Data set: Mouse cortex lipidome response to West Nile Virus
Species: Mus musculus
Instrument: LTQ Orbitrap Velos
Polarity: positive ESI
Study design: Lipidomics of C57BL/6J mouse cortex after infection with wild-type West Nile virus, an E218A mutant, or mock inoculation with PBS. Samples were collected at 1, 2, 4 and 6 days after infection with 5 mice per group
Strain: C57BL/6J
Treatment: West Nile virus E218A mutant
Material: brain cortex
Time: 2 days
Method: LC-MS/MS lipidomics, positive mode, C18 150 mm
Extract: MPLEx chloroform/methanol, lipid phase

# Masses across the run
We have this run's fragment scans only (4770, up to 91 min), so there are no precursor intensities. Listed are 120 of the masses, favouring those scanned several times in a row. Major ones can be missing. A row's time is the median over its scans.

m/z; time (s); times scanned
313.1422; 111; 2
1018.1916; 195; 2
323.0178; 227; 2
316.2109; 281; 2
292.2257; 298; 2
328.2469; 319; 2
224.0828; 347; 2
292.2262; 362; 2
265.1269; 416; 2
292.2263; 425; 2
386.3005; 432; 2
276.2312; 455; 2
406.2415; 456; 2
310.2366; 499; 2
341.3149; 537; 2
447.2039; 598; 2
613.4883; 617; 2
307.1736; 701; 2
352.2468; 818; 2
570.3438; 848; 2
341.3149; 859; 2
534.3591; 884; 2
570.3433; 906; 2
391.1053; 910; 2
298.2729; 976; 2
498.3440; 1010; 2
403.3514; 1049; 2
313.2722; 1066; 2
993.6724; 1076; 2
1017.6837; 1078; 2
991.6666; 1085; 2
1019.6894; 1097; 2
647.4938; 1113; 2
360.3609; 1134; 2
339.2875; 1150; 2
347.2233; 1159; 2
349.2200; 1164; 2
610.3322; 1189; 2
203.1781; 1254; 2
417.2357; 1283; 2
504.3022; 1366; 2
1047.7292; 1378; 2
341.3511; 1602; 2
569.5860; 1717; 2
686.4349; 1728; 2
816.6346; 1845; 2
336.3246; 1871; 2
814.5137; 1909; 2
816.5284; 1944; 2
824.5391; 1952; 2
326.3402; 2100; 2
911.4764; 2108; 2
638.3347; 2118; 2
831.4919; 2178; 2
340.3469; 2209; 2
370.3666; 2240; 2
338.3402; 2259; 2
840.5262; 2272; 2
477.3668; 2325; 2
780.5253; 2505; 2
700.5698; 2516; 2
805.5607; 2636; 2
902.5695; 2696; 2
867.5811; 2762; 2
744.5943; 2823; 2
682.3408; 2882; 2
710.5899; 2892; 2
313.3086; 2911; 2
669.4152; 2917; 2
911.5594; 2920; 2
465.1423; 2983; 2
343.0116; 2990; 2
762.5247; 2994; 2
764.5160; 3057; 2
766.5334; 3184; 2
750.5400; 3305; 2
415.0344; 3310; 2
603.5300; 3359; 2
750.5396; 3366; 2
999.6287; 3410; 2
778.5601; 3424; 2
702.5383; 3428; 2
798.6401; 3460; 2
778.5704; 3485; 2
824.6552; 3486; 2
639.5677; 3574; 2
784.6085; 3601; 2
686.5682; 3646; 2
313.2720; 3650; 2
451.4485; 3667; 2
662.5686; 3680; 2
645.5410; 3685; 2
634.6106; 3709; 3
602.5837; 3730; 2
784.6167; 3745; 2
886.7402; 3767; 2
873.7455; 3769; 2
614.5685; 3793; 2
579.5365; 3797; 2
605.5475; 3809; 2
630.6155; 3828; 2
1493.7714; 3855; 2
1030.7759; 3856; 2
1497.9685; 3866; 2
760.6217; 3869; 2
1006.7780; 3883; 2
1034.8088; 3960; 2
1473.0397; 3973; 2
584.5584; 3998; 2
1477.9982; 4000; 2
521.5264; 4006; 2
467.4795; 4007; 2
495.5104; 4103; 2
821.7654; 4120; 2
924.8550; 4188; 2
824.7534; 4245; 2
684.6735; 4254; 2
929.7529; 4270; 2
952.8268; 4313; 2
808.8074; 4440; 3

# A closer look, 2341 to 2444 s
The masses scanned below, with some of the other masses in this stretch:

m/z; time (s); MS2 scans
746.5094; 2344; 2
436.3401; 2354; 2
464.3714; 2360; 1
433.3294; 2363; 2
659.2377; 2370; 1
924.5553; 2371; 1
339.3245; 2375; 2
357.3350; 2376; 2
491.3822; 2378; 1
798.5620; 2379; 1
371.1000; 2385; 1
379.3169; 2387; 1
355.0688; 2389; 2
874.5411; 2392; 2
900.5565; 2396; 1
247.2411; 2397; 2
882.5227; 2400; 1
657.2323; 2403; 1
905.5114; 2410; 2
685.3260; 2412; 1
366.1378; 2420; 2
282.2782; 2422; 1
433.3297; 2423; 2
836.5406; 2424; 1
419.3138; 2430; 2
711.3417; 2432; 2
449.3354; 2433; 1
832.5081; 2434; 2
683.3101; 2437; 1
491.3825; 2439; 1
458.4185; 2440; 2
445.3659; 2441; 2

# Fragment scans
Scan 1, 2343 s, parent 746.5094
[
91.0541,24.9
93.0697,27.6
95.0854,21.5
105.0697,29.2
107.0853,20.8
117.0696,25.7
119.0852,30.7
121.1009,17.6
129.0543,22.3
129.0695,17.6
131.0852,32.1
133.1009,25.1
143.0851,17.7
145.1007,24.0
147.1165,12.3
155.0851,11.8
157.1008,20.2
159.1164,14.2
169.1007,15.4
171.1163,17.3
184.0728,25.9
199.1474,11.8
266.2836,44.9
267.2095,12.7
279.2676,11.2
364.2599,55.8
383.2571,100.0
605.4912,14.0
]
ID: Best ion formula, uncertain: C43H73NO7P+.
Peak assignments:
  91.0541: C7H7+
  93.0697: C7H9+
  95.0854: C7H11+
  105.0697: C8H9+
  107.0853: C8H11+
  117.0696: C9H9+
  119.0852: C9H11+
  121.1009: C9H13+
  129.0543: C6H9O3+
  129.0695: C10H9+
  131.0852: C10H11+
  133.1009: C10H13+
  143.0851: C11H11+
  145.1007: C11H13+
  147.1165: C11H15+
  155.0851: C12H11+
  157.1008: C12H13+
  159.1164: C12H15+
  169.1007: C13H13+
  171.1163: C13H15+
  184.0728: C5H15NO4P+
  199.1474: C15H19+
  266.2836: C18H36N+
  267.2095: C20H27+
  279.2676: C19H35O+
  364.2599: C18H39NO4P+
  383.2571: C25H35O3+
  605.4912: C41H65O3+

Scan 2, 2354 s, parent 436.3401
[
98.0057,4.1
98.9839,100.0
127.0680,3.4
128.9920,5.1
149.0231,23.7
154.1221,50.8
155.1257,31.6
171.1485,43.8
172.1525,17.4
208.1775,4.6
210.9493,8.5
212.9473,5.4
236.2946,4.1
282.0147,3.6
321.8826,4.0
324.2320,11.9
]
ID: Best ion formula, uncertain: C26H46NO4+. A better scan would help confirm this. Some main peaks are unassigned, so the spectrum may be mixed.

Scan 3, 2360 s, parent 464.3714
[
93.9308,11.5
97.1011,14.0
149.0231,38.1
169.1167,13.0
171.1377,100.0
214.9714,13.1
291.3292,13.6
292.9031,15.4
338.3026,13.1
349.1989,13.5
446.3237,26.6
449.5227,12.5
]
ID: Composition C28H50NO4+; not identified further.
Peak assignments:
  97.1011: C7H13+
  149.0231: C8H5O3+
  171.1377: C10H19O2+
Ranked candidates for C28H46O4 [M+NH4]+:
  Didecyl phthalate, CCCCCCCCCCOC(=O)c1ccccc1C(=O)OCCCCCCCCCC, p=13%
  not listed, p=87%

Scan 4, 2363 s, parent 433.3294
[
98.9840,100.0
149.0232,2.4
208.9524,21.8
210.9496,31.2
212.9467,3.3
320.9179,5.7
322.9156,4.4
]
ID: Best ion formula, uncertain: C27H45O4+. This ion alone may not settle the call. Some main peaks are unassigned, so the spectrum may be mixed.

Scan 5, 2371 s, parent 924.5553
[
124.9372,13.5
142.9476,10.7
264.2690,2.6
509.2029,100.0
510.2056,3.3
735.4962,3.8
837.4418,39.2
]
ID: Best ion formula, uncertain: C49H83NO13P+. This ion alone may not settle the call.

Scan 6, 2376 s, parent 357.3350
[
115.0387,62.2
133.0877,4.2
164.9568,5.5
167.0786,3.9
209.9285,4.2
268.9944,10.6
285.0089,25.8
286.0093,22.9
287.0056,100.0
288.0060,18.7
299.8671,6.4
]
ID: Composition C22H45O3+; not identified further. This ion alone may not settle the call.

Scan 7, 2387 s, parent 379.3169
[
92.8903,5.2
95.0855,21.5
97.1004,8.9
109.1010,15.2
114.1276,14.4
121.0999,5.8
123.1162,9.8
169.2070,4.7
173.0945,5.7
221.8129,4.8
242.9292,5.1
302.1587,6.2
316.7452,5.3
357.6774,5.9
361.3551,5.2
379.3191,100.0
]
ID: Small ions: 123.1162 C9H15+, 114.1276 C7H16N+, 109.1010 C8H13+, 97.1004 C7H13+, 95.0855 C7H11+.

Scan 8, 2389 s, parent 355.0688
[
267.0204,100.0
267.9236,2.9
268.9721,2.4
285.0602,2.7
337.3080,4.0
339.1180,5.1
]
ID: Likely siloxane background ion. A better scan would help confirm this.

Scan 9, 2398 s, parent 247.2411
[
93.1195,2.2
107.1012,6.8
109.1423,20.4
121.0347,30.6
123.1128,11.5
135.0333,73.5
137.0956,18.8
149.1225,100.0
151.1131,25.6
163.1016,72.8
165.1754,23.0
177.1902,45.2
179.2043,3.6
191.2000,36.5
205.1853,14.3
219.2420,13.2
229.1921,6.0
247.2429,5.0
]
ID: Composition C18H31+; not identified further. A better scan would help confirm this. Some main peaks are unassigned, so the spectrum may be mixed.

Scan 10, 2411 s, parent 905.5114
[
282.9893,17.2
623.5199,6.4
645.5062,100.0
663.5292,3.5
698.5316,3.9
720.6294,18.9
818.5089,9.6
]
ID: Lipid PI 38:6 (C47H79O13P, [M+Na]+); chains and positions are not fixed. A better scan would help confirm this.

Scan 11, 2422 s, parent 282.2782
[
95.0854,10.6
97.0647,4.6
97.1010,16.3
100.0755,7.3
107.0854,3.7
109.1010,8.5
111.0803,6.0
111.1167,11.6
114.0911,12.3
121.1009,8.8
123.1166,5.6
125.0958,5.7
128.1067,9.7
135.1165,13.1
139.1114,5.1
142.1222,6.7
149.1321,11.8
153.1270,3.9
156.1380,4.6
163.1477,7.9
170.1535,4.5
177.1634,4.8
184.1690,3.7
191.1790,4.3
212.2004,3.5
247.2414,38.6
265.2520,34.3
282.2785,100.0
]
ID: A weak lead: FA 18:1 amide, C18H35NO, [M+H]+.
Peak assignments:
  95.0854: C7H11+
  97.0647: C6H9O+
  97.1010: C7H13+
  100.0755: C5H10NO+
  107.0854: C8H11+
  109.1010: C8H13+
  111.0803: C7H11O+
  111.1167: C8H15+
  114.0911: C6H12NO+
  121.1009: C9H13+
  123.1166: C9H15+
  125.0958: C8H13O+
  128.1067: C7H14NO+
  135.1165: C10H15+
  139.1114: C9H15O+
  142.1222: C8H16NO+
  149.1321: C11H17+
  153.1270: C10H17O+
  156.1380: C9H18NO+
  170.1535: C10H20NO+
  184.1690: C11H22NO+
  212.2004: C13H26NO+
  247.2414: C18H31+
  265.2520: C18H33O+
  282.2785: precursor

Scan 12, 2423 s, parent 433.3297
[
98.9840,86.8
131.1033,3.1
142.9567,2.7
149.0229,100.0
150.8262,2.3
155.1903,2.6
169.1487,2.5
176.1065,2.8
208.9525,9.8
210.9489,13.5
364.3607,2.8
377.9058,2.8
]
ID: Best ion formula, uncertain: C27H45O4+. Some main peaks are unassigned, so the spectrum may be mixed.

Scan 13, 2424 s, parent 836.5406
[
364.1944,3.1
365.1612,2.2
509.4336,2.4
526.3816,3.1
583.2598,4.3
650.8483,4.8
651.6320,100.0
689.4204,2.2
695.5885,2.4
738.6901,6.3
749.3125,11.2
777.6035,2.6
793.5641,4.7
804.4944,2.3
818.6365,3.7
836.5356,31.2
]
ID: Best ion formula, uncertain: C46H79NO10P+. A better scan would help confirm this. Some main peaks are unassigned, so the spectrum may be mixed.

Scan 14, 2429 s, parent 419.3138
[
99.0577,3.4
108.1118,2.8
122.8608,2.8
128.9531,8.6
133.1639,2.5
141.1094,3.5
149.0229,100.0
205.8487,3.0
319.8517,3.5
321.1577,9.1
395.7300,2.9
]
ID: Likely formula C26H42O4 ([M+H]+, ion C26H43O4+). Class: Benzene and substituted derivatives.
Peak assignments:
  149.0229: C8H5O3+
Ranked candidates for C26H42O4 [M+H]+:
  Diisononyl phthalate, CC(C)CCCCCCOC(=O)c1ccccc1C(=O)OCCCCCCC(C)C, p=27%
  Octyl decyl phthalate, CCCCCCCCCCOC(=O)c1ccccc1C(=O)OCCCCCCCC, p=7%
  2-(16-methylheptadecoxycarbonyl)benzoic acid, CC(C)CCCCCCCCCCCCCCCOC(=O)c1ccccc1C(=O)O, p=5%
  Dinonyl phthalate, CCCCCCCCCOC(=O)c1ccccc1C(=O)OCCCCCCCCC, p=5%
  2-octadecoxycarbonylbenzoic acid, CCCCCCCCCCCCCCCCCCOC(=O)c1ccccc1C(=O)O, p=5%
  not listed, p=51%

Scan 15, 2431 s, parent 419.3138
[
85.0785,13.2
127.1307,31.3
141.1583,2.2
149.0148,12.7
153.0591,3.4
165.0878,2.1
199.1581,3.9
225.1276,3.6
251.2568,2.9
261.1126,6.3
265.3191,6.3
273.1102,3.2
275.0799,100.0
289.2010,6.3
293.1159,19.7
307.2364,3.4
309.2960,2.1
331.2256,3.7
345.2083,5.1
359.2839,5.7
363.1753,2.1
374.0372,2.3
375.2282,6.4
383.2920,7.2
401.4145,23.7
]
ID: Composition C26H43O4+; not identified further. A better scan would help confirm this. Some main peaks are unassigned, so the spectrum may be mixed.

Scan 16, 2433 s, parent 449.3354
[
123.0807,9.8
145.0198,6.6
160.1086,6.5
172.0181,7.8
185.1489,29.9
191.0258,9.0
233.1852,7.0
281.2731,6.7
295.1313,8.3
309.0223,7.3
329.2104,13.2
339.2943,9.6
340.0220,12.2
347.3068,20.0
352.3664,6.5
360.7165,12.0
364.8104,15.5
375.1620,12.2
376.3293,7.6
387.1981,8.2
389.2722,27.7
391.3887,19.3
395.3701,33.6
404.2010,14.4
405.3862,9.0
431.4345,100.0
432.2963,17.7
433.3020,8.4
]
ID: Best ion formula, uncertain: C26H45N2O4+. A better scan would help confirm this.

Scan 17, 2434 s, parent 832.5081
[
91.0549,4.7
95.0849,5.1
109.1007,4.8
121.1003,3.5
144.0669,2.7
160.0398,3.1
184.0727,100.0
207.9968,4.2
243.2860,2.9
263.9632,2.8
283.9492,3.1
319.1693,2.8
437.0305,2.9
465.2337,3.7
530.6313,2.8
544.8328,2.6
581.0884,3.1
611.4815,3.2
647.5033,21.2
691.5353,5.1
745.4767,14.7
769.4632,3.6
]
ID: Likely formula C46H74NO10P ([M+H]+, ion C46H75NO10P+). Class: Glycerophospholipids.
Peak assignments:
  91.0549: C7H7+
  95.0849: C7H11+
  109.1007: C8H13+
  184.0727: C5H15NO4P+
  647.5033: C43H67O4+
  745.4767: C43H70O8P+

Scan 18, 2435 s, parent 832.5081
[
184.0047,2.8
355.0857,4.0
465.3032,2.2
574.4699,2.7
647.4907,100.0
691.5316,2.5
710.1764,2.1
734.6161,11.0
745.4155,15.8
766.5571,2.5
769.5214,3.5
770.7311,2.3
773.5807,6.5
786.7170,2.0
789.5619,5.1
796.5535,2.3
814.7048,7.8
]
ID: Likely formula C46H74NO10P ([M+H]+, ion C46H75NO10P+). A better scan would help confirm this.

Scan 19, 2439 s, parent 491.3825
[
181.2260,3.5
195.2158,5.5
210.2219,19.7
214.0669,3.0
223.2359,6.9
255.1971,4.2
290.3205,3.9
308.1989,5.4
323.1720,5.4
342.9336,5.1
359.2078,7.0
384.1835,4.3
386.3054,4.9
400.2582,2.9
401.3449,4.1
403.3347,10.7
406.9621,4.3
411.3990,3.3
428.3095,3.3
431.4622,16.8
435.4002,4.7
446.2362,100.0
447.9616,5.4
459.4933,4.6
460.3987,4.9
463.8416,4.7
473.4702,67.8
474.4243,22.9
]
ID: Best ion formula, uncertain: C29H51N2O4+. A better scan would help confirm this. Some main peaks are unassigned, so the spectrum may be mixed.

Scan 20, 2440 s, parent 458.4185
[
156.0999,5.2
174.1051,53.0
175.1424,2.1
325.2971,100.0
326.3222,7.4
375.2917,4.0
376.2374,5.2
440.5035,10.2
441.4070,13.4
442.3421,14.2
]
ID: Likely formula C27H55NO4 ([M+H]+, ion C27H56NO4+). A better scan would help confirm this.

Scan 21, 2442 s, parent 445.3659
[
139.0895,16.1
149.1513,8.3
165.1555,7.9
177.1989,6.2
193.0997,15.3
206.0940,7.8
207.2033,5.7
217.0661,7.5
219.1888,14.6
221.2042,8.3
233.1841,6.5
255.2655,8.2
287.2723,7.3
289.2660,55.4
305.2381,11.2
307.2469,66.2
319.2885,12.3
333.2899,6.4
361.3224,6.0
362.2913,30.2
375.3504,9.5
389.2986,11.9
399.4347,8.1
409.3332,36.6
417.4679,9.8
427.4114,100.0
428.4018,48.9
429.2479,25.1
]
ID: Best ion formula, uncertain: C29H49O3+. A better scan would help confirm this. Some main peaks are unassigned, so the spectrum may be mixed.

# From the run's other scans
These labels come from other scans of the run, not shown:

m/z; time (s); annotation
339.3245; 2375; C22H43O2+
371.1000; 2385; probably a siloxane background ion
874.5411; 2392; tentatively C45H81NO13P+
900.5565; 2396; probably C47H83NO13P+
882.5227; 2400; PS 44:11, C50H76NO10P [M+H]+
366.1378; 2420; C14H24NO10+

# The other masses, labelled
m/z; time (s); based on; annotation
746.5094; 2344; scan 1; tentatively C43H73NO7P+
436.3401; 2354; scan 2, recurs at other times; tentatively C26H46NO4+ (the spectrum may be mixed) (perhaps background, or a peak's tail)
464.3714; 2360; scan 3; C28H50NO4+
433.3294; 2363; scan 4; tentatively C27H45O4+ (the spectrum may be mixed)
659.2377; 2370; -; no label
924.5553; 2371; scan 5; tentatively C49H83NO13P+
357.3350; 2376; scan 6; probably C22H45O3+
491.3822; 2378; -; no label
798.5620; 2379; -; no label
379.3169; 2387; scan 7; no label
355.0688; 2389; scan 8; probably a siloxane background ion
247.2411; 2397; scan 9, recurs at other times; probably C18H31+ (the spectrum may be mixed) (perhaps background, or a peak's tail)
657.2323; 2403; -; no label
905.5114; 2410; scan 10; likely PI 38:6, C47H79O13P [M+Na]+
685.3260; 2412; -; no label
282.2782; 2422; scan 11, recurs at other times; tentatively FA 18:1 amide, C18H35NO [M+H]+, usually a lab contaminant (perhaps background, or a peak's tail)
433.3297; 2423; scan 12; tentatively C27H45O4+ (the spectrum may be mixed)
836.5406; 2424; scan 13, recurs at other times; tentatively C46H79NO10P+ (the spectrum may be mixed) (perhaps background, or a peak's tail)
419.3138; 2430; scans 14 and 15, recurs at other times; probably C26H42O4 [M+H]+ (perhaps background, or a peak's tail)
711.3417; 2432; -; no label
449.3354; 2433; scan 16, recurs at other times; tentatively C26H45N2O4+ (perhaps background, or a peak's tail)
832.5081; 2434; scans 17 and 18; probably C46H74NO10P [M+H]+
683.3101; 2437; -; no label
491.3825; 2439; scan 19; tentatively C29H51N2O4+ (the spectrum may be mixed)
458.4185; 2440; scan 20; probably C27H55NO4 [M+H]+
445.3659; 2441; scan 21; tentatively C29H49O3+ (the spectrum may be mixed)